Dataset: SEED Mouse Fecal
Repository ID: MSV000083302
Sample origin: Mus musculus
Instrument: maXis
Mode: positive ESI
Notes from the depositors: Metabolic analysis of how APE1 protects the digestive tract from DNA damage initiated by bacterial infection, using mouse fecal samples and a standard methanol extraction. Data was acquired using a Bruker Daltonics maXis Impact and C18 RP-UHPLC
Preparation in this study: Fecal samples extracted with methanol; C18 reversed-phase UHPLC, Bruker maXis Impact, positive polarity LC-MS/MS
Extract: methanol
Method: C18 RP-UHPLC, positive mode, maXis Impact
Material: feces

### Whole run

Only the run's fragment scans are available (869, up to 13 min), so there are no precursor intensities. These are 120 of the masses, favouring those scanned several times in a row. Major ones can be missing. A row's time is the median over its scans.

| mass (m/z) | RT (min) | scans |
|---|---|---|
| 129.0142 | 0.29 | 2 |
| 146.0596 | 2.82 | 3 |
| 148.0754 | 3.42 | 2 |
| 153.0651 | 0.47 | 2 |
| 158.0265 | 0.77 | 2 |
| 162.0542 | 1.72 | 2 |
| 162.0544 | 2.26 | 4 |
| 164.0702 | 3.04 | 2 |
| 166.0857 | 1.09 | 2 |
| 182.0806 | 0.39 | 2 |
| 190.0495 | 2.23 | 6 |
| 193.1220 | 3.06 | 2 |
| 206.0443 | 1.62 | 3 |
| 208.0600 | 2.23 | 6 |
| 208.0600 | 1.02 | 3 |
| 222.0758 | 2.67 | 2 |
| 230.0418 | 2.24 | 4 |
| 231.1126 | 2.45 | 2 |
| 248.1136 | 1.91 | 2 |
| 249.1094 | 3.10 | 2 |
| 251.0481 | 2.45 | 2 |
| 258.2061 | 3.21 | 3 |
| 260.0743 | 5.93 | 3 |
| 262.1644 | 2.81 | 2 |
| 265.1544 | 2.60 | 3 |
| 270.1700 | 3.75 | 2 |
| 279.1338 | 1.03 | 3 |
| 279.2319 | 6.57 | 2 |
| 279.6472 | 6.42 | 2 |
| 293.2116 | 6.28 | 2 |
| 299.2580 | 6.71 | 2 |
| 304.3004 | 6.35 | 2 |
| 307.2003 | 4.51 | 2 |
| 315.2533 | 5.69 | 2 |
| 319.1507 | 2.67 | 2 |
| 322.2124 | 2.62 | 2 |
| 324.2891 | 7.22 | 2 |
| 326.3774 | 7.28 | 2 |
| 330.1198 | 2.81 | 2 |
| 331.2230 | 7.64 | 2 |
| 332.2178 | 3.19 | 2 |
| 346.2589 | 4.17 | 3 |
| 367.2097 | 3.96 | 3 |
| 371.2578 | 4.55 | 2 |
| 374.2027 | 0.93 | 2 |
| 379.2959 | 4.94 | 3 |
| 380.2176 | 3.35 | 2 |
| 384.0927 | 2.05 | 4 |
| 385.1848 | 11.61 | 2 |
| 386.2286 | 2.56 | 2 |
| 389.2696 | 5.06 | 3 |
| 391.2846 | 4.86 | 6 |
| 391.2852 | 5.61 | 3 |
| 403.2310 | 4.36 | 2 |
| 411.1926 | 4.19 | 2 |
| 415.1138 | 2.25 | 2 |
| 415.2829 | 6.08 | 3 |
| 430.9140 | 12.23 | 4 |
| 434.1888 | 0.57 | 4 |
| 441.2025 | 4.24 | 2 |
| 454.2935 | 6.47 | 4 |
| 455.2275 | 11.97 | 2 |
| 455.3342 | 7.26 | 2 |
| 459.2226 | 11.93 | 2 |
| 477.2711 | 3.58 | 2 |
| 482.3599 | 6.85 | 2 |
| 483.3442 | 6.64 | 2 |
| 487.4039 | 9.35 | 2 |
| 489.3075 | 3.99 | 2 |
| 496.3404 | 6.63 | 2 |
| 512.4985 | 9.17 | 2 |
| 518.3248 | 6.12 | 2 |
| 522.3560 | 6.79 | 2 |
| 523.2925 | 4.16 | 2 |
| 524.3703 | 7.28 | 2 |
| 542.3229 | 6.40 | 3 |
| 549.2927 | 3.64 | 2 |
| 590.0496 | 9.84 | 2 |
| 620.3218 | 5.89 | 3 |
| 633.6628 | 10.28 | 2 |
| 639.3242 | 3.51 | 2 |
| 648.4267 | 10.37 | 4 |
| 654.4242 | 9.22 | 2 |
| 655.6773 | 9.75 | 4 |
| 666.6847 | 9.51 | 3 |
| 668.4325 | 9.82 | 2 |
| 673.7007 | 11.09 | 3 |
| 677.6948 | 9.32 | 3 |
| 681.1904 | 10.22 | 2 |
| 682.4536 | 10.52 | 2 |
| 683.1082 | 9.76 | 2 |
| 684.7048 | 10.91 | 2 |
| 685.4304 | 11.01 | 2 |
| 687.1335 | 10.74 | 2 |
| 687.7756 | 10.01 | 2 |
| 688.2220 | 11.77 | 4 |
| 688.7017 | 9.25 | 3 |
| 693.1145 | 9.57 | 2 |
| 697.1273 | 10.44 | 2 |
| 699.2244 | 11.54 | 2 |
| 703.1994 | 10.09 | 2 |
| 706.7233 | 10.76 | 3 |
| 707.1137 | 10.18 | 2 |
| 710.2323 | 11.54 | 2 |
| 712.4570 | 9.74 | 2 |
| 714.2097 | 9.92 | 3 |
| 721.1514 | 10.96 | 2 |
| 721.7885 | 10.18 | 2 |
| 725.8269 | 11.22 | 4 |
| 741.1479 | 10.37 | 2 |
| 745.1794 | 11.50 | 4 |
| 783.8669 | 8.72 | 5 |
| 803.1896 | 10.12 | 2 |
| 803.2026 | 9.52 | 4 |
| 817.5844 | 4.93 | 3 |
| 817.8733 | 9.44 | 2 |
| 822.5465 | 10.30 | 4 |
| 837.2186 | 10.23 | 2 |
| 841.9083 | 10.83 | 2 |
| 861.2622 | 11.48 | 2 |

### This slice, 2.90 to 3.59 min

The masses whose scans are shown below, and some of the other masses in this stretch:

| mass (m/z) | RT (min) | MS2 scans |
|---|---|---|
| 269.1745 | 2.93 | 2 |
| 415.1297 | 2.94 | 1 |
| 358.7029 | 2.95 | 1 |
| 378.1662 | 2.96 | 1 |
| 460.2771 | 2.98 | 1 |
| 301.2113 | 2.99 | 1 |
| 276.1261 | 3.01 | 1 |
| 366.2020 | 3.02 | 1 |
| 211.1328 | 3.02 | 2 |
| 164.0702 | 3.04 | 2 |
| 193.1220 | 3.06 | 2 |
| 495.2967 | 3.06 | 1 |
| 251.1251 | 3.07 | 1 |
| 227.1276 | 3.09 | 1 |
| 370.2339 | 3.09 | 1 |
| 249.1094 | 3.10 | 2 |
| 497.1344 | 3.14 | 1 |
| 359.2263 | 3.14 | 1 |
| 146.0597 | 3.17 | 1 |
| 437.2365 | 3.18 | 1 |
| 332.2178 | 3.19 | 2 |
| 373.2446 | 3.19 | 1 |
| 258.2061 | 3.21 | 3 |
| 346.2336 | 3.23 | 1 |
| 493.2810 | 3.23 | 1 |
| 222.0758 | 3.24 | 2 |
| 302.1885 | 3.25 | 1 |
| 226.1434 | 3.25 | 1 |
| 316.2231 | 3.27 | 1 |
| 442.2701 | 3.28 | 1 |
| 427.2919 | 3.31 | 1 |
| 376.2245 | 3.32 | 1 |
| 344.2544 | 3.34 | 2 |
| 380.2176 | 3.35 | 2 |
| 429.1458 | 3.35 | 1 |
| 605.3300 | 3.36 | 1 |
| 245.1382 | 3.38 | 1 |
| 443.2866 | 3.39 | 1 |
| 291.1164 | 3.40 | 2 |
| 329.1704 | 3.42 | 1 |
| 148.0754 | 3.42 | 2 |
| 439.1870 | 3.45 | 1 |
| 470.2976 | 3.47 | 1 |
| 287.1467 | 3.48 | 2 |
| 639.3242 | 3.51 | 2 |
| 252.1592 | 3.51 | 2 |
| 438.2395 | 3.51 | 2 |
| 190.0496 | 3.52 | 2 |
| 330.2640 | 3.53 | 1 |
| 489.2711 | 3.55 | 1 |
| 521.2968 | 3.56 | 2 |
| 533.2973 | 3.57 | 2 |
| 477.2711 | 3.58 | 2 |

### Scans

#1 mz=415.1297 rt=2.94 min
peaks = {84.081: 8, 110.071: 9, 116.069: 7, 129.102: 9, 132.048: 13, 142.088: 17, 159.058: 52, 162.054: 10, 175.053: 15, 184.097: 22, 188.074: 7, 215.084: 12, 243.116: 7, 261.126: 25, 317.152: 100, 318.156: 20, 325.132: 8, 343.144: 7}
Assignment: [M+H]+ of C14H27N2O8PS, probably CCC(=O)SCCNC(=O)CCNC(=O)C(O)C(C)(C)COP(=O)(O)O. Class: Carboxylic acids and derivatives.
Chance of each structure for C14H27N2O8PS [M+H]+: 0.72 CCC(=O)SCCNC(=O)CCNC(=O)C(O)C(C)(C)COP(=O)(O)O | 0.28 other
Annotated peaks: 84.081 C5H10N+ | 116.069 C5H10NO2+ | 129.102 C6H13N2O+ | 132.048 C5H10NOS+ from *NCCSC(=O)CC | 159.058 C6H11N2OS+ | 162.054 C9H8NO2+ | 184.097 C9H14NO3+ | 188.074 C8H14NO2S+ from *CCC(=O)NCCSC(=O)CC | 317.152 C14H25N2O4S+ from *CC(C)(C)C(O)C(=O)NCCC(=O)NCCSC(=O)CC

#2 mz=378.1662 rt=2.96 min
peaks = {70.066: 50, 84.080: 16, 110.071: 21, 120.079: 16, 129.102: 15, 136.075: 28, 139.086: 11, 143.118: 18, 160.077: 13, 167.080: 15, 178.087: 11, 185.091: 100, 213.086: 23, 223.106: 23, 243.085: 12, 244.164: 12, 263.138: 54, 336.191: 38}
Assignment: Ion C18H24N3O6+, likely [M+H]+ of C18H23N3O6; structure open.
Chance of each structure for C18H23N3O6 [M+H]+: 0.34 Pro-Asp-Phe, O=C(O)CC(NC(=O)C1CCCN1)C(=O)NC(Cc1ccccc1)C(=O)O | 0.21 Asp-Pro-Phe, NC(CC(=O)O)C(=O)N1CCCC1C(=O)NC(Cc1ccccc1)C(=O)O | 0.45 other
Annotated peaks: 70.066 C4H8N+ | 84.080 C5H10N+ | 110.071 C5H8N3+ | 129.102 C6H13N2O+ | 136.075 C8H10NO+ | 139.086 C7H11N2O+ | 143.118 C7H15N2O+ | 185.091 C8H13N2O3+ (C10H11NO3 lost) | 213.086 C9H13N2O4+ (C9H11NO2 lost) | 223.106 C11H15N2O3+ (C7H9NO3 lost) | 263.138 C14H19N2O3+ (C4H5NO3 lost)

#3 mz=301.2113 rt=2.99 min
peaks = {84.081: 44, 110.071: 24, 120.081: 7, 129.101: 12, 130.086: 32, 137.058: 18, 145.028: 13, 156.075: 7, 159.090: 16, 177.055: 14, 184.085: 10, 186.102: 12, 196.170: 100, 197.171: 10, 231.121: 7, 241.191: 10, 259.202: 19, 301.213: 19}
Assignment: Ion C15H29N2O4+, likely [M+H]+ of C15H28N2O4; structure open. Class: Carboxylic acids and derivatives.
Chance of each structure for C15H28N2O4 [M+H]+: 0.16 CCCCCCC(=O)NCCCCC(NC(C)=O)C(=O)O (in silico) | 0.03 CCCCCCC(=O)NC(CCCCNC(C)=O)C(=O)O (in silico) | 0.81 other
Annotated peaks: 84.081 C5H10N+ | 120.081 C8H10N+ | 129.101 C6H13N2O+ (C9H16O3 lost) | 130.086 C6H12NO2+ (C9H17NO2 lost) | 137.058 C8H9O2+ | 145.028 C9H5O2+ | 159.090 C10H11N2+ | 186.102 C13H14O+• | 196.170 C12H22NO+ (C3H7NO3 lost) | 241.191 C13H25N2O2+ (C2H4O2 lost) | 259.202 C13H27N2O3+ (C2H2O lost) | 301.213 precursor

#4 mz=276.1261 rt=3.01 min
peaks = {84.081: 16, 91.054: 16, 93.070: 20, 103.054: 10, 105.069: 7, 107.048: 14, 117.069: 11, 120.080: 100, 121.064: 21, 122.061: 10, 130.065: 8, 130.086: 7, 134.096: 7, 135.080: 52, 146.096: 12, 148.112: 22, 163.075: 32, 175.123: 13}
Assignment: Ranked ion formulas (unconfirmed): C12H22NO4S+, score 0.77. The first would be C12H21NO4S as [M+H]+. Assuming C12H22NO4S+: assigned product ions: 163.075 C10H11O2+, 148.112 C10H14N+, 146.096 C10H12N+, 135.080 C9H11O+, 134.096 C9H12N+, 130.086 C6H12NO2+, 130.065 C9H8N+, 122.061 C7H8NO+, 121.064 C8H9O+, 120.080 C8H10N+, 117.069 C9H9+, 107.048 C7H7O+, 105.069 C8H9+, 103.054 C8H7+, 93.070 C7H9+, 91.054 C7H7+, 84.081 C5H10N+.

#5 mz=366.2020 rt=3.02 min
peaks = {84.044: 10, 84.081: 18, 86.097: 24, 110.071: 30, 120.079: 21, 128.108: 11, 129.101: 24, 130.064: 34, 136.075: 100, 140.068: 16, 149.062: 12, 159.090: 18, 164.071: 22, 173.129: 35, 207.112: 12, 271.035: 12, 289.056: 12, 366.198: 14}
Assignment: Tentative composition C18H28N3O5+.
Chance of each structure for C18H27N3O5 [M+H]+: 0.06 Ala-Tyr-Ile, CCC(C)C(NC(=O)C(Cc1ccc(O)cc1)NC(=O)C(C)N)C(=O)O | 0.04 Tyr-Ala-Ile, CCC(C)C(NC(=O)C(C)NC(=O)C(N)Cc1ccc(O)cc1)C(=O)O | 0.03 Tyr-Leu-Ala, CC(C)CC(NC(=O)C(N)Cc1ccc(O)cc1)C(=O)NC(C)C(=O)O | 0.87 other
Annotated peaks: 84.044 C4H6NO+ | 84.081 C5H10N+ | 86.097 C5H12N+ | 110.071 C5H8N3+ | 128.108 C7H14NO+ | 129.101 C6H13N2O+ | 130.064 C9H8N+ | 136.075 C8H10NO+ | 164.071 C9H10NO2+ | 173.129 C8H17N2O2+ (C10H11NO3 lost) | 207.112 C11H15N2O2+ (C7H13NO3 lost) | 366.198 precursor

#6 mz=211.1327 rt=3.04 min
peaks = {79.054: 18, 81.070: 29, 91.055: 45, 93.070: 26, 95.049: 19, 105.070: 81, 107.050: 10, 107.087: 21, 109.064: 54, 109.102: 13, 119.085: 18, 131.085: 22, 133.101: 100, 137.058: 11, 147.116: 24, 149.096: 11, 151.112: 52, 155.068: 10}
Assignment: C12H18O3, seen as [M+H]+. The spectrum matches Jasmonic acid, CCC=CCC1C(=O)CCC1CC(=O)O (MSI level 2). Isomers are not excluded. Compound class: Lipids and lipid-like molecules > Fatty Acyls.
Annotated peaks: 79.054 C6H7+ (C6H12O3 lost) | 81.070 C6H9+ (C6H10O3 lost) | 91.055 C7H7+ (C5H12O3 lost) | 93.070 C7H9+ (C5H10O3 lost) | 95.049 C6H7O+ (C6H12O2 lost) | 105.070 C8H9+ (C4H10O3 lost) | 107.050 C7H7O+ (C5H12O2 lost) | 107.087 C8H11+ (C4H8O3 lost) | 109.064 C7H9O+ (C5H10O2 lost) | 109.102 C8H13+ (C4H6O3 lost) | 119.085 C9H11+ (C3H8O3 lost) | 131.085 C10H11+ | 133.101 C10H13+ (C2H6O3 lost) | 147.116 C11H15+ (CH2O2 + H2O lost) | 149.096 C10H13O+ (C2H6O2 lost) | 151.112 C10H15O+ from *C1CCC(=O)C1CC=CCC

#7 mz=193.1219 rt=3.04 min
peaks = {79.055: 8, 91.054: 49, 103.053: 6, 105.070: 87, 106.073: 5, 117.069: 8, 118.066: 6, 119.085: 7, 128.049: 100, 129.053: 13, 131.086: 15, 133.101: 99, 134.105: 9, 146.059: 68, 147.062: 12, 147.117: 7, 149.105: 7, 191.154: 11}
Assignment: Comes out with scan 6, and the two masses fit one molecule, C12H18O3, as [M+H]+ there and [M+H-H2O]+ here. So this ion is probably C12H17O2+.
Chance of each structure for C12H18O3 [M+H-H2O]+: 0.13 Jasmonic acid, CCC=CCC1C(=O)CCC1CC(=O)O | 0.87 other
Annotated peaks: 79.055 C6H7+ (C6H10O2 lost) | 91.054 C7H7+ (C5H10O2 lost) | 105.070 C8H9+ (C4H8O2 lost) | 117.069 C9H9+ (C3H8O2 lost) | 119.085 C9H11+ (C3H6O2 lost) | 131.086 C10H11+ (C2H6O2 lost) | 133.101 C10H13+ (C2H4O2 lost) | 147.117 C11H15+ (CH2O2 lost)

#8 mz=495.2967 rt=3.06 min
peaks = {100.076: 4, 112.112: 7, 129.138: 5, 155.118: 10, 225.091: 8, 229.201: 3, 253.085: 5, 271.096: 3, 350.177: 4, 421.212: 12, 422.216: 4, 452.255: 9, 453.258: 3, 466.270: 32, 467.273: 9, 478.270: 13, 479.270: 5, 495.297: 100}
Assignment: Ion C28H39N4O4+, likely [M+H]+ of C28H38N4O4; structure open. Class: Macrolactams.
Chance of each structure for C28H38N4O4 [M+H]+: 0.17 O=C1CC2NCCCNCCCCN(CCCN1)C(=O)CCc1ccc(O)c(c1)Oc1ccc2cc1 (in silico) | 0.83 other
Annotated peaks: 100.076 C5H10NO+ | 112.112 C7H14N+ | 129.138 C7H17N2+ | 155.118 C8H15N2O+ | 225.091 C15H13O2+ | 229.201 C11H25N4O+ | 253.085 C16H13O3+ | 421.212 C25H29N2O4+ (C3H10N2 lost) | 452.255 C26H34N3O4+ (C2H5N lost) | 466.270 C27H36N3O4+ (CH3N lost) | 478.270 C28H36N3O4+ (NH3 lost) | 495.297 precursor

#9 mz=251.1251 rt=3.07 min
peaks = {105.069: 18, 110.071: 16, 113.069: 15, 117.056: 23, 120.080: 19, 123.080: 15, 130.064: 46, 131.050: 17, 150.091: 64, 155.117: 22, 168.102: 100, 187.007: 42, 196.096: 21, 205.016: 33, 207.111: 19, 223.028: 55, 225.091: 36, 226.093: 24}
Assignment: Unknown.

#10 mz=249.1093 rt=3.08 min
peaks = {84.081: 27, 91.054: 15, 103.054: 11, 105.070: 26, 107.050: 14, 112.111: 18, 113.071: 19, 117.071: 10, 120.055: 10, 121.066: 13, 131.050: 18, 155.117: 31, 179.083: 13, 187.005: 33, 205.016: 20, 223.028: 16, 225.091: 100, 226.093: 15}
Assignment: By mass alone: 121.066 C8H9O+, 113.071 C5H9N2O+, 112.111 C7H14N+, 107.050 C7H7O+, 105.070 C8H9+, 91.054 C7H7+, 84.081 C5H10N+. Often a marker: 84.081 (lysine or pipecolate immonium); isomers are possible.

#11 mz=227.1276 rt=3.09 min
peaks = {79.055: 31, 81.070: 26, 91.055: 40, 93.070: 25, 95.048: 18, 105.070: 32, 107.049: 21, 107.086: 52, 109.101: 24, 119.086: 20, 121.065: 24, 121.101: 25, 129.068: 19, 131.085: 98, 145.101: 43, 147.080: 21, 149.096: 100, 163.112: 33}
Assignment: C12H18O4, [M+H]+: 12-hydroxyjasmonic acid or an isomer (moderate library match). O=C(O)CC1CCC(=O)C1CC=CCCO. Class: Lipids and lipid-like molecules > Fatty Acyls.
Annotated peaks: 79.055 C6H7+ (C6H12O4 lost) | 81.070 C6H9+ (C6H10O4 lost) | 91.055 C7H7+ (C5H12O4 lost) | 93.070 C7H9+ (C5H10O4 lost) | 105.070 C8H9+ (C4H10O4 lost) | 107.049 C7H7O+ (C5H12O3 lost) | 107.086 C8H11+ (C4H8O4 lost) | 119.086 C9H11+ (C3H8O4 lost) | 121.065 C8H9O+ (C4H10O3 lost) | 121.101 C9H13+ (C3H6O4 lost) | 131.085 C10H11+ | 145.101 C11H13+ | 147.080 C10H11O+ | 149.096 C10H13O+ (C2H6O3 lost) | 163.112 C11H15O+ (CH2O2 + H2O lost)

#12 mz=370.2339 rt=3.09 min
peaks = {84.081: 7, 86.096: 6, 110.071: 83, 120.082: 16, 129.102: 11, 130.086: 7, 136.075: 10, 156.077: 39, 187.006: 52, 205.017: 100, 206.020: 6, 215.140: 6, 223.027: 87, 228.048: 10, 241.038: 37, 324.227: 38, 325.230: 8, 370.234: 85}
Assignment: Tentative composition C18H32N3O5+. This scan alone may not settle the call.

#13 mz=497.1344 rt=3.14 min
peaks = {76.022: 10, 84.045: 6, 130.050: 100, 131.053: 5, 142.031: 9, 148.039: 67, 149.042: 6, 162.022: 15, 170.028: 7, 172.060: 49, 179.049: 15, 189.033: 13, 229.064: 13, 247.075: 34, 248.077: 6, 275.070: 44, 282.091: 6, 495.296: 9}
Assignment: Ion C20H25N4O9S+, likely [M+H]+ of C20H24N4O9S; structure open. Class: Carboxylic acids and derivatives.
Chance of each structure for C20H24N4O9S [M+H]+: 0.10 CC(=O)NC(CCC(=O)NC(CSC(=O)c1ccccc1NC=O)C(=O)NCC(=O)O)C(=O)O (in silico) | 0.90 other
Annotated peaks: 76.022 C2H6NS+ | 84.045 C4H6NO+ | 130.050 C5H8NO3+ | 142.031 C6H8NOS+ | 148.039 C8H6NO2+ | 162.022 C5H8NO3S+ | 170.028 C7H8NO2S+ | 172.060 C7H10NO4+

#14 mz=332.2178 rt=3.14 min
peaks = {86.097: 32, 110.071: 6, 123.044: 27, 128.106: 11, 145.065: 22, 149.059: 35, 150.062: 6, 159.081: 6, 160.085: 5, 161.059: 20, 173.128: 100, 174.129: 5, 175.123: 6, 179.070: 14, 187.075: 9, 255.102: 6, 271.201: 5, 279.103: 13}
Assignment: Tentatively Ser-Ile-Ile, CCC(C)C(NC(=O)C(NC(=O)C(N)CO)C(C)CC)C(=O)O or a related isomer (C15H29N3O5, [M+H]+). Class: Carboxylic acids and derivatives.
Chance of each structure for C15H29N3O5 [M+H]+: 0.08 Ser-Ile-Ile, CCC(C)C(NC(=O)C(NC(=O)C(N)CO)C(C)CC)C(=O)O | 0.04 Ser-Leu-Leu, CC(C)CC(NC(=O)C(CC(C)C)NC(=O)C(N)CO)C(=O)O | 0.03 Ser-Ile-Leu, CCC(C)C(NC(=O)C(N)CO)C(=O)NC(CC(C)C)C(=O)O | 0.85 other
Annotated peaks: 86.097 C5H12N+ | 110.071 C5H8N3+ | 123.044 C7H7O2+ | 128.106 C7H14NO+ | 145.065 C10H9O+ | 149.059 C9H9O2+ | 161.059 C10H9O2+ | 173.128 C8H17N2O2+ (C7H13NO3 lost) | 175.123 C11H15N2+ | 179.070 C10H11O3+ | 271.201 C14H27N2O3+ (CH3NO2 lost)

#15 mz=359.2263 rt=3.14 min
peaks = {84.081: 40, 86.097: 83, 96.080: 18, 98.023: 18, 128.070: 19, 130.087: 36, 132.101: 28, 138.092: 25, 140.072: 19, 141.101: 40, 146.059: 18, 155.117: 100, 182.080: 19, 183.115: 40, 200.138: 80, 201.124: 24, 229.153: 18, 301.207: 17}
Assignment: Ion C16H31N4O5+, likely [M+H]+ of C16H30N4O5; structure open. This scan alone may not settle the call.
Chance of each structure for C16H30N4O5 [M+H]+: 0.13 Leu-Asn-Ile, CCC(C)C(NC(=O)C(CC(N)=O)NC(=O)C(N)CC(C)C)C(=O)O | 0.08 Ile-Asn-Ile, CCC(C)C(N)C(=O)NC(CC(N)=O)C(=O)NC(C(=O)O)C(C)CC | 0.05 Ile-Asn-Leu, CCC(C)C(N)C(=O)NC(CC(N)=O)C(=O)NC(CC(C)C)C(=O)O | 0.04 Leu-Asn-Leu, CC(C)CC(N)C(=O)NC(CC(N)=O)C(=O)NC(CC(C)C)C(=O)O | 0.70 other
Annotated peaks: 84.081 C5H10N+ | 86.097 C5H12N+ | 96.080 C6H10N+ | 98.023 C4H4NO2+ | 128.070 C6H10NO2+ | 130.087 C6H12NO2+ | 138.092 C8H12NO+ | 141.101 C7H13N2O+ | 146.059 C9H8NO+ | 155.117 C8H15N2O+ | 200.138 C9H18N3O2+ (C7H13NO3 lost) | 201.124 C9H17N2O3+ (C7H14N2O2 lost)

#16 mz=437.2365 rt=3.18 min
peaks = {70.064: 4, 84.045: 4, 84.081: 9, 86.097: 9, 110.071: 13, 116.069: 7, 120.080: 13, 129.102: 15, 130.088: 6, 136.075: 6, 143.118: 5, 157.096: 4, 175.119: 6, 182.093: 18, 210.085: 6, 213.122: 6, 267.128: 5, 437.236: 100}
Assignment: By mass alone: 120.080 C8H10N+, 116.069 C5H10NO2+, 86.097 C5H12N+, 84.081 C5H10N+, 84.045 C4H6NO+, 70.064 C4H8N+. Often a marker: 120.080 (phenylalanine immonium), 86.097 (leucine or isoleucine immonium), 84.081 (lysine or pipecolate immonium); isomers are possible.

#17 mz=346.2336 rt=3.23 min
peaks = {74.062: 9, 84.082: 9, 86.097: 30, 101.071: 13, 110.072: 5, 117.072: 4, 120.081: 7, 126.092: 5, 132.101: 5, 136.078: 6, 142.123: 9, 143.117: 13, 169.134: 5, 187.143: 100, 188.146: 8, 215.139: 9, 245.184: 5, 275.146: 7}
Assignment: Ion C16H32N3O5+, likely [M+H]+ of C16H31N3O5; structure open. Class: Polypeptides.
Chance of each structure for C16H31N3O5 [M+H]+: 0.10 Thr-Ile-Leu, CCC(C)C(NC(=O)C(N)C(C)O)C(=O)NC(CC(C)C)C(=O)O | 0.08 Thr-Ile-Ile, CCC(C)C(NC(=O)C(NC(=O)C(N)C(C)O)C(C)CC)C(=O)O | 0.05 Thr-Leu-Ile, CCC(C)C(NC(=O)C(CC(C)C)NC(=O)C(N)C(C)O)C(=O)O | 0.04 Thr-Leu-Leu, CC(C)CC(NC(=O)C(CC(C)C)NC(=O)C(N)C(C)O)C(=O)O | 0.73 other
Annotated peaks: 84.082 C5H10N+ | 86.097 C5H12N+ | 101.071 C4H9N2O+ | 120.081 C8H10N+ | 126.092 C7H12NO+ | 132.101 C6H14NO2+ | 142.123 C8H16NO+ | 143.117 C7H15N2O+ | 169.134 C9H17N2O+ (C7H15NO4 lost) | 187.143 C9H19N2O2+ (C7H13NO3 lost) | 215.139 C10H19N2O3+ (C6H13NO2 lost) | 245.184 C12H25N2O3+ (C4H7NO2 lost)

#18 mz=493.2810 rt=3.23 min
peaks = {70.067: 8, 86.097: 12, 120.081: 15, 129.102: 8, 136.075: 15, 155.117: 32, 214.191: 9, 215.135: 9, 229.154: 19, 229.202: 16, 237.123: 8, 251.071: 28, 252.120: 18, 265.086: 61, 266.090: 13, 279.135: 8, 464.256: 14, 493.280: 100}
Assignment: Tentatively O=C1C2c3cc(ccc3OC2c2ccc(O)cc2)C2CC(O)=NCCCN1CCCCNCCCN2 or a related isomer (C28H36N4O4, [M+H]+). This scan alone may not settle the call.
Chance of each structure for C28H36N4O4 [M+H]+: 0.28 O=C1C2c3cc(ccc3OC2c2ccc(O)cc2)C2CC(O)=NCCCN1CCCCNCCCN2 | 0.10 O=C1CC2NCCCNCCCCN(CCCN1)C(=O)C=Cc1ccc(O)c(c1)Oc1ccc2cc1 | 0.09 O=C1CC2NCCCNCCCCN(CCCN1)C(=O)C1c3c(cccc32)OC1c1ccc(O)cc1 | 0.05 O=C1CC2NCCCCNCCCN(CCCN1)C(=O)C1c3cc2ccc3OC1c1ccc(O)cc1 | 0.48 other
Annotated peaks: 86.097 C5H12N+ | 120.081 C8H10N+ | 129.102 C6H13N2O+ | 136.075 C8H10NO+ | 155.117 C8H15N2O+ | 214.191 C11H24N3O+ | 229.154 C11H21N2O3+ | 229.202 C11H25N4O+ | 237.123 C12H17N2O3+ | 251.071 C16H11O3+ | 252.120 C11H16N4O3+• | 265.086 C17H13O3+ | 279.135 C14H19N2O4+ | 464.256 C27H34N3O4+ (CH3N lost) | 493.280 precursor

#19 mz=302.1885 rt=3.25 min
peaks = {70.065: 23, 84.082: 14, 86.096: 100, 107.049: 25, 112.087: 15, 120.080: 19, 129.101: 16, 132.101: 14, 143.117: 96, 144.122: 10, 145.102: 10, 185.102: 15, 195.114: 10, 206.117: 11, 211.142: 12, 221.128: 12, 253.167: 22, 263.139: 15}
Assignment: By mass alone: 120.080 C8H10N+, 107.049 C7H7O+, 86.096 C5H12N+, 70.065 C4H8N+. Often a marker: 120.080 (phenylalanine immonium), 86.096 (leucine or isoleucine immonium), 70.065 (proline immonium); isomers are possible.

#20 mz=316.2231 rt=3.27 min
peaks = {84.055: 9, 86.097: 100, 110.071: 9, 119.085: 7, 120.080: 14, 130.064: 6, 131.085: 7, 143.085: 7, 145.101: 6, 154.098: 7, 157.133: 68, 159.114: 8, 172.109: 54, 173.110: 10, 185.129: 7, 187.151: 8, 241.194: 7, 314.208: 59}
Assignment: Tentative composition C15H30N3O4+.
Chance of each structure for C15H29N3O4 [M+H]+: 0.10 Leu-Ala-Leu, CC(C)CC(N)C(=O)NC(C)C(=O)NC(CC(C)C)C(=O)O | 0.05 Ala-Ile-Ile, CCC(C)C(NC(=O)C(NC(=O)C(C)N)C(C)CC)C(=O)O | 0.05 Ala-Leu-Leu, CC(C)CC(NC(=O)C(CC(C)C)NC(=O)C(C)N)C(=O)O | 0.05 Leu-Ala-Ile, CCC(C)C(NC(=O)C(C)NC(=O)C(N)CC(C)C)C(=O)O | 0.05 Ile-Ala-Ile, CCC(C)C(N)C(=O)NC(C)C(=O)NC(C(=O)O)C(C)CC | 0.70 other
Annotated peaks: 84.055 C3H6N3+ | 86.097 C5H12N+ | 110.071 C5H8N3+ | 119.085 C9H11+ | 120.080 C8H10N+ | 131.085 C10H11+ | 143.085 C11H11+ | 145.101 C11H13+ | 154.098 C7H12N3O+ (C8H18O3 lost) | 157.133 C8H17N2O+ (C7H13NO3 lost) | 185.129 C9H17N2O2+ (C6H13NO2 lost)

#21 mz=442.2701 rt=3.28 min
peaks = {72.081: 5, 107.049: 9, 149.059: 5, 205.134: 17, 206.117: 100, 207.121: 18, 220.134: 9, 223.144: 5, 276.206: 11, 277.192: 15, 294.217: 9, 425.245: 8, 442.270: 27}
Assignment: Ion C25H36N3O4+, likely [M+H]+ of C25H35N3O4; structure open. Class: Phenols.
Chance of each structure for C25H35N3O4 [M+H]+: 0.11 NCCCCN(CCCNC(=O)CCc1ccc(O)cc1)C(=O)CCc1ccc(O)cc1 (in silico) | 0.05 O=C(CCc1ccc(O)cc1)NCCCCNCCCNC(=O)CCc1ccc(O)cc1 (in silico) | 0.84 other
Annotated peaks: 72.081 C4H10N+ | 107.049 C7H7O+ | 149.059 C9H9O2+ | 205.134 C12H17N2O+ | 206.117 C12H16NO2+ | 220.134 C13H18NO2+ | 223.144 C12H19N2O2+ | 276.206 C16H26N3O+ (C9H10O3 lost) | 277.192 C16H25N2O2+ (C9H11NO2 lost) | 294.217 C16H28N3O2+ (C9H8O2 lost) | 425.245 C25H33N2O4+ (NH3 lost) | 442.270 precursor

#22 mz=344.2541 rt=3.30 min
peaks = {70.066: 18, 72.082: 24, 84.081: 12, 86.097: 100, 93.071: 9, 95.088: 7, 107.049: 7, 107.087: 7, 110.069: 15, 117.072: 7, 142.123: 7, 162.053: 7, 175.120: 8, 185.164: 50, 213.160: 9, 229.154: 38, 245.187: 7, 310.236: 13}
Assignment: Tentative composition C17H34N3O4+.
Chance of each structure for C17H33N3O4 [M+H]+: 0.11 Leu-Val-Ile, CCC(C)C(NC(=O)C(NC(=O)C(N)CC(C)C)C(C)C)C(=O)O | 0.08 Leu-Val-Leu, CC(C)CC(N)C(=O)NC(C(=O)NC(CC(C)C)C(=O)O)C(C)C | 0.07 Ile-Val-Leu, CCC(C)C(N)C(=O)NC(C(=O)NC(CC(C)C)C(=O)O)C(C)C | 0.07 Val-Ile-Leu, CCC(C)C(NC(=O)C(N)C(C)C)C(=O)NC(CC(C)C)C(=O)O | 0.05 Ile-Val-Ile, CCC(C)C(N)C(=O)NC(C(=O)NC(C(=O)O)C(C)CC)C(C)C | 0.62 other
Annotated peaks: 70.066 C4H8N+ | 84.081 C5H10N+ | 86.097 C5H12N+ | 107.049 C7H7O+ | 142.123 C8H16NO+ | 185.164 C10H21N2O+ (C7H13NO3 lost) | 213.160 C11H21N2O2+ (C6H13NO2 lost) | 229.154 C11H21N2O3+ (C6H13NO lost) | 245.187 C12H25N2O3+ (C5H9NO lost)

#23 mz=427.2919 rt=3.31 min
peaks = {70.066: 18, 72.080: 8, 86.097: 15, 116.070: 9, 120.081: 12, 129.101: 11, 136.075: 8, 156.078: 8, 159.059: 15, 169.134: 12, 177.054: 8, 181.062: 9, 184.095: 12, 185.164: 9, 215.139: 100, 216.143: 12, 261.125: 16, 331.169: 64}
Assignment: Ion C21H39N4O5+, likely [M+H]+ of C21H38N4O5; structure open.
Chance of each structure for C21H38N4O5 [M+H]+: 0.06 CC(C)CC(NC(=O)C(N)C(C)C)C(=O)N1CCCC1C(=O)NC(C(=O)O)C(C)C | 0.04 CC(C)CC(N)C(=O)NC(C(=O)N1CCCC1C(=O)NC(C(=O)O)C(C)C)C(C)C (in silico) | 0.04 CCC(C)C(N)C(=O)NC(C(=O)N1CCCC1C(=O)NC(C(=O)O)C(C)C)C(C)C (in silico) | 0.03 CCC(C)C(NC(=O)C(N)C(C)C)C(=O)N1CCCC1C(=O)NC(C(=O)O)C(C)C (in silico) | 0.83 other
Annotated peaks: 70.066 C4H8N+ | 72.080 C4H10N+ | 86.097 C5H12N+ | 116.070 C5H10NO2+ | 120.081 C8H10N+ | 129.101 C6H13N2O+ | 136.075 C8H10NO+ | 169.134 C9H17N2O+ | 177.054 C10H9O3+ | 185.164 C10H21N2O+ | 215.139 C10H19N2O3+

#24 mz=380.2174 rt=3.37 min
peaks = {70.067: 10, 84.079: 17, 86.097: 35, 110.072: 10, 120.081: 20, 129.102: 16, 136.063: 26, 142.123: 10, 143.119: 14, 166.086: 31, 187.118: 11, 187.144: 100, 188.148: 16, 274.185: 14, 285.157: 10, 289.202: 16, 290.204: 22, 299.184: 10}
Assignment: Tentative composition C19H30N3O5+.
Chance of each structure for C19H29N3O5 [M+H]+: 0.16 Thr-Ile-Phe, CCC(C)C(NC(=O)C(N)C(C)O)C(=O)NC(Cc1ccccc1)C(=O)O | 0.10 Thr-Leu-Phe, CC(C)CC(NC(=O)C(N)C(C)O)C(=O)NC(Cc1ccccc1)C(=O)O | 0.06 Leu-Thr-Phe, CC(C)CC(N)C(=O)NC(C(=O)NC(Cc1ccccc1)C(=O)O)C(C)O | 0.05 CCC(C)C(NC(=O)C(O)CCN)C(=O)NC(Cc1ccccc1)C(=O)O | 0.63 other
Annotated peaks: 86.097 C5H12N+ | 110.072 C5H8N3+ | 120.081 C8H10N+ | 129.102 C6H13N2O+ | 136.063 C7H8N2O+• | 142.123 C8H16NO+ | 166.086 C9H12NO2+ | 187.144 C9H19N2O2+ (C10H11NO3 lost) | 285.157 C14H23NO5+• | 299.184 C16H27O5+ (C3H3N3 lost)

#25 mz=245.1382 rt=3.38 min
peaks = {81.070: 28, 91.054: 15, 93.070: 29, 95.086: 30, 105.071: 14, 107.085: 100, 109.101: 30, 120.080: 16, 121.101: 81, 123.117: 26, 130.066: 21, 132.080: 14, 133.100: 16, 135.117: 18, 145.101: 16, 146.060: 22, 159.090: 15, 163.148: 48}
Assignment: By mass alone: 135.117 C10H15+, 123.117 C9H15+, 121.101 C9H13+, 109.101 C8H13+, 107.085 C8H11+, 105.071 C8H9+, 95.086 C7H11+, 93.070 C7H9+, 81.070 C6H9+. Ranked ion formulas (unconfirmed): C12H21O5+, score 0.47.

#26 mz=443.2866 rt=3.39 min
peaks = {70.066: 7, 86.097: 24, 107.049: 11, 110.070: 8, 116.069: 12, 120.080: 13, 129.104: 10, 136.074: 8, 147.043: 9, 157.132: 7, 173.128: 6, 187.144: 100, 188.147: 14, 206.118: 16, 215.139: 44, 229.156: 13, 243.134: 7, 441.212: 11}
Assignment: Tentative composition C21H39N4O6+.
Annotated peaks: 70.066 C4H8N+ | 86.097 C5H12N+ | 107.049 C7H7O+ | 110.070 C5H8N3+ | 120.080 C8H10N+ | 147.043 C9H7O2+ | 157.132 C8H17N2O+ | 173.128 C8H17N2O2+ | 187.144 C9H19N2O2+ | 206.118 C12H16NO2+ | 215.139 C10H19N2O3+ | 229.156 C11H21N2O3+ | 243.134 C11H19N2O4+

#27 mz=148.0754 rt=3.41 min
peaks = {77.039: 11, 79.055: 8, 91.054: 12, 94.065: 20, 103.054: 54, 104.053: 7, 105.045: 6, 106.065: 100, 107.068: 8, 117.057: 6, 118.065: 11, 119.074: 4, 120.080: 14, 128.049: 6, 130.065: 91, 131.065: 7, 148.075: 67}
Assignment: [M+H]+ of C9H9NO, probably O=C1CCc2ccccc2N1.
Chance of each structure for C9H9NO [M+H]+: 0.73 O=C1CCc2ccccc2N1 | 0.05 1,4-dihydroquinolin-3-ol, OC1=CNc2ccccc2C1 | 0.22 other
Annotated peaks: 77.039 C6H5+ phenyl | 79.055 C6H7+ (C3H3NO lost) | 91.054 C7H7+ benzyl/tropylium | 94.065 C6H8N+ (C3H2O lost) | 103.054 C8H7+ (CH3NO lost) | 106.065 C7H8N+ (C2H2O lost) | 118.065 C8H8N+ (CH2O lost) | 120.080 C8H10N+ (CO lost) | 130.065 C9H8N+ (H2O lost) | 148.075 precursor

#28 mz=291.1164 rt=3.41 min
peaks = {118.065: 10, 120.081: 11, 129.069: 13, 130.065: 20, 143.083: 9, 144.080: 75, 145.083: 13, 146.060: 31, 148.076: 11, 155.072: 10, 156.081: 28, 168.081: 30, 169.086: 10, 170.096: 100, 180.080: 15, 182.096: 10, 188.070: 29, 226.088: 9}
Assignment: Ion C15H19N2O2S+, likely [M+H]+ of C15H18N2O2S; structure open.
Chance of each structure for C15H18N2O2S [M+H]+: 0.18 CSCCC1NC(C(=O)O)Cc2c1[nH]c1ccccc21 (in silico) | 0.82 other
Annotated peaks: 118.065 C8H8N+ (C7H11NO2S lost) | 120.081 C8H10N+ (C7H9NO2S lost) | 129.069 C10H9+ (C5H10N2O2S lost) | 130.065 C9H8N+ (C6H11NO2S lost) | 144.080 C10H10N+ (C5H9NO2S lost) | 146.060 C9H8NO+ (C6H11NOS lost) | 148.076 C9H10NO+ (C6H9NOS lost) | 155.072 C11H9N+• | 156.081 C11H10N+ (C4H9NO2S lost) | 168.081 C12H10N+ (C3H9NO2S lost) | 170.096 C12H12N+ (C3H7NO2S lost) | 180.080 C13H10N+ | 182.096 C13H12N+ (C2H7NO2S lost) | 188.070 C11H10NO2+ (C4H9NS lost) | 226.088 C11H16NO2S+ (C4H3N lost)

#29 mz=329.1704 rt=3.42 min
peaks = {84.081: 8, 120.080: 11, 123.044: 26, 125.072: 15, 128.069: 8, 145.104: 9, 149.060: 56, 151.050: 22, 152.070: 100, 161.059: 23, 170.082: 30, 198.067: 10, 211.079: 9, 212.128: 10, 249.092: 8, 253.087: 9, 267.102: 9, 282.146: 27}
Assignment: By mass alone: 125.072 C6H9N2O+, 84.081 C5H10N+. Ranked ion formulas (unconfirmed): C15H25N2O6+, score 0.39.

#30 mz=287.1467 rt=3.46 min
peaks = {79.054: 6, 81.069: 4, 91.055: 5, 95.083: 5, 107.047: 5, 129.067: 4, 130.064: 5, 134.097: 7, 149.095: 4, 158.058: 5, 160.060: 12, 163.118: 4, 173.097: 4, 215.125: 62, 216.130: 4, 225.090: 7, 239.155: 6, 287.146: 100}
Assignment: Tentative composition C12H24NaO6+. This scan alone may not settle the call.
Annotated peaks: 79.054 C6H7+ | 81.069 C6H9+ | 91.055 C7H7+ | 107.047 C5H8NaO+ (C7H16O5 lost) | 149.095 C8H14NaO+ (C4H10O5 lost) | 215.125 C9H20NaO4+ (C3H4O2 lost) | 287.146 precursor

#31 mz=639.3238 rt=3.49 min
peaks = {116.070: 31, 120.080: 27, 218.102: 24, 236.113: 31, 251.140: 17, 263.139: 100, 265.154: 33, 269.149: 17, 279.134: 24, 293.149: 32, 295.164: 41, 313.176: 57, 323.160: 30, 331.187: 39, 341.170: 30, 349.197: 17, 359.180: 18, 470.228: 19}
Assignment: Tentative composition C30H47N4O11+.
Chance of each structure for C30H46N4O11 [M+H]+: 0.14 CC(C)CC(NC(=O)C(NCC(=O)C(O)C(O)C(O)CO)C(C)O)C(=O)NC(Cc1ccccc1)C(=O)N1CCCC1C(=O)O (in silico) | 0.86 other
Annotated peaks: 116.070 C5H10NO2+ | 120.080 C8H10N+ | 218.102 C9H16NO5+ | 236.113 C9H18NO6+ | 251.140 C13H19N2O3+ | 263.139 C14H19N2O3+ | 265.154 C14H21N2O3+ | 269.149 C13H21N2O4+ | 279.134 C14H19N2O4+ | 293.149 C15H21N2O4+ | 295.164 C15H23N2O4+ | 313.176 C15H25N2O5+ | 323.160 C16H23N2O5+ | 331.187 C15H27N2O6+ | 341.170 C16H25N2O6+ | 359.180 C16H27N2O7+

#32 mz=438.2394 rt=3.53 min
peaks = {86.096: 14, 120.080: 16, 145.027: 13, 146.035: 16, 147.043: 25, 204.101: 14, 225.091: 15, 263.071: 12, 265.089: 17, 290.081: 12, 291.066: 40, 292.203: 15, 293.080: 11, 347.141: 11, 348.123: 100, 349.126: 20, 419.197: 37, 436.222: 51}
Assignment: Ion formula C25H32N3O4+; adduct and structure open. This scan alone may not settle the call. Much of the strong signal is not assigned to this ion.

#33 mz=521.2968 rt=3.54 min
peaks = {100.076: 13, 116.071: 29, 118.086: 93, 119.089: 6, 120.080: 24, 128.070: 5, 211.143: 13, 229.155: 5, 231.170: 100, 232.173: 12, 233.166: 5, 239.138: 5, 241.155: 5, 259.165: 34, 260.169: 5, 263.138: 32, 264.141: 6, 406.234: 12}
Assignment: Tentative composition C26H41N4O7+.
Annotated peaks: 100.076 C5H10NO+ | 116.071 C5H10NO2+ | 118.086 C5H12NO2+ | 120.080 C8H10N+ | 128.070 C6H10NO2+ | 211.143 C11H19N2O2+ | 229.155 C11H21N2O3+ | 231.170 C11H23N2O3+ | 233.166 C14H21N2O+ | 239.138 C12H19N2O3+ | 241.155 C12H21N2O3+ | 259.165 C12H23N2O4+ | 263.138 C14H19N2O3+ | 406.234 C21H32N3O5+ (C5H9NO2 lost)

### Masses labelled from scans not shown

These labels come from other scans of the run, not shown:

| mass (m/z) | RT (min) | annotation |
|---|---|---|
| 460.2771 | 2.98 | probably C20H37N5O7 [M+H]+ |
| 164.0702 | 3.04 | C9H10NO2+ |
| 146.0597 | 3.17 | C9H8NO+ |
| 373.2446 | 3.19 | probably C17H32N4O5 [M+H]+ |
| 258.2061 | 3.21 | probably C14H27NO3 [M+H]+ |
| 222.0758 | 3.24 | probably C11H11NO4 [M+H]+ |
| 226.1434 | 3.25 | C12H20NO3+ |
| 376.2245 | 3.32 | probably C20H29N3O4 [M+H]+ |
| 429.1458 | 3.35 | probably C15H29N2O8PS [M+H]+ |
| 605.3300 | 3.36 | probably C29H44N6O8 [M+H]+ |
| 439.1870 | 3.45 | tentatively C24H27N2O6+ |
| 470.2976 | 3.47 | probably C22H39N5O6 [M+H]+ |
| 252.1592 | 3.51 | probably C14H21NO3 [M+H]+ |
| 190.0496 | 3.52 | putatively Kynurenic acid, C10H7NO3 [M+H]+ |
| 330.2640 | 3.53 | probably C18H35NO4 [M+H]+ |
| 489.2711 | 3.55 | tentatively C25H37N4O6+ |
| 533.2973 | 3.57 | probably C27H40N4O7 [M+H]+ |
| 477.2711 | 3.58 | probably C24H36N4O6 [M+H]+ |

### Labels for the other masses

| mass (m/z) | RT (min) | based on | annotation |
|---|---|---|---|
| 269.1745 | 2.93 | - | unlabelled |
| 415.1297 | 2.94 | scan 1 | likely CCC(=O)SCCNC(=O)CCNC(=O)C(O)C(C)(C)COP(=O)(O)O, C14H27N2O8PS [M+H]+ |
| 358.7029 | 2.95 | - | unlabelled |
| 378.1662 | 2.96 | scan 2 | probably C18H23N3O6 [M+H]+ |
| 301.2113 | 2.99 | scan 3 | probably C15H28N2O4 [M+H]+ |
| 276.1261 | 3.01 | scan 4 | unlabelled |
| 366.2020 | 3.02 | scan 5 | tentatively C18H28N3O5+ |
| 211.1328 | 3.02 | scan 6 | putatively Jasmonic acid, C12H18O3 [M+H]+ |
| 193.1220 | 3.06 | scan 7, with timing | probably [M+H-H2O]+ of the molecule that gives 211.1328 (putatively Jasmonic acid) |
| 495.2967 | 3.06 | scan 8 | probably C28H38N4O4 [M+H]+ |
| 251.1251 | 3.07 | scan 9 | unlabelled |
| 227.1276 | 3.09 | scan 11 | tentatively 12-hydroxyjasmonic acid or an isomer, C12H18O4 [M+H]+ |
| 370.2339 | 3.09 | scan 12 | tentatively C18H32N3O5+ |
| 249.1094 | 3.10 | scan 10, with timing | probably [M+Na]+ of the molecule that gives 227.1276 (tentatively 12-hydroxyjasmonic acid or an isomer) |
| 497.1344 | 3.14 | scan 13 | probably C20H24N4O9S [M+H]+ |
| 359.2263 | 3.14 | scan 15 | probably C16H30N4O5 [M+H]+ |
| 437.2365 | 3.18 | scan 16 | unlabelled |
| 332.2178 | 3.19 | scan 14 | tentatively Ser-Ile-Ile or an isomer, C15H29N3O5 [M+H]+ |
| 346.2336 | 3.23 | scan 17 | probably C16H31N3O5 [M+H]+ |
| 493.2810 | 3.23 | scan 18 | tentatively O=C1C2c3cc(ccc3OC2c2ccc(O)cc2)C2CC(O)=NCCCN1CCCCNCCCN2 or an isomer, C28H36N4O4 [M+H]+ |
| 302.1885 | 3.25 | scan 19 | unlabelled |
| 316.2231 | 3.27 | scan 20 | tentatively C15H30N3O4+ |
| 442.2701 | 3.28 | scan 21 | probably C25H35N3O4 [M+H]+ |
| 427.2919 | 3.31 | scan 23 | probably C21H38N4O5 [M+H]+ |
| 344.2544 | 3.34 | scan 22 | tentatively C17H34N3O4+ |
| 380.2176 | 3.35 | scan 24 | tentatively C19H30N3O5+ |
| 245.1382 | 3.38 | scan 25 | unlabelled |
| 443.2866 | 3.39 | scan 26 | tentatively C21H39N4O6+ |
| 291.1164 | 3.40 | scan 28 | probably C15H18N2O2S [M+H]+ |
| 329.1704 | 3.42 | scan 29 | unlabelled |
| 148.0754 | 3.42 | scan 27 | likely O=C1CCc2ccccc2N1, C9H9NO [M+H]+ |
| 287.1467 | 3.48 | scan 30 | tentatively C12H24NaO6+ |
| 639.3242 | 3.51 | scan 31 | tentatively C30H47N4O11+ |
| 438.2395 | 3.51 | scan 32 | probably C25H32N3O4+ (the spectrum may be mixed) |
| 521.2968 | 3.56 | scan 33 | tentatively C26H41N4O7+ |

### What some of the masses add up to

- At 3.02 min, 2 masses probably come from one molecule, putatively Jasmonic acid (C12H18O3): 211.1328 [M+H]+ and 193.1220 [M+H-H2O]+.
- At 3.09 min, 2 masses probably come from one molecule, tentatively 12-hydroxyjasmonic acid or an isomer (C12H18O4): 227.1276 [M+H]+ and 249.1094 [M+Na]+.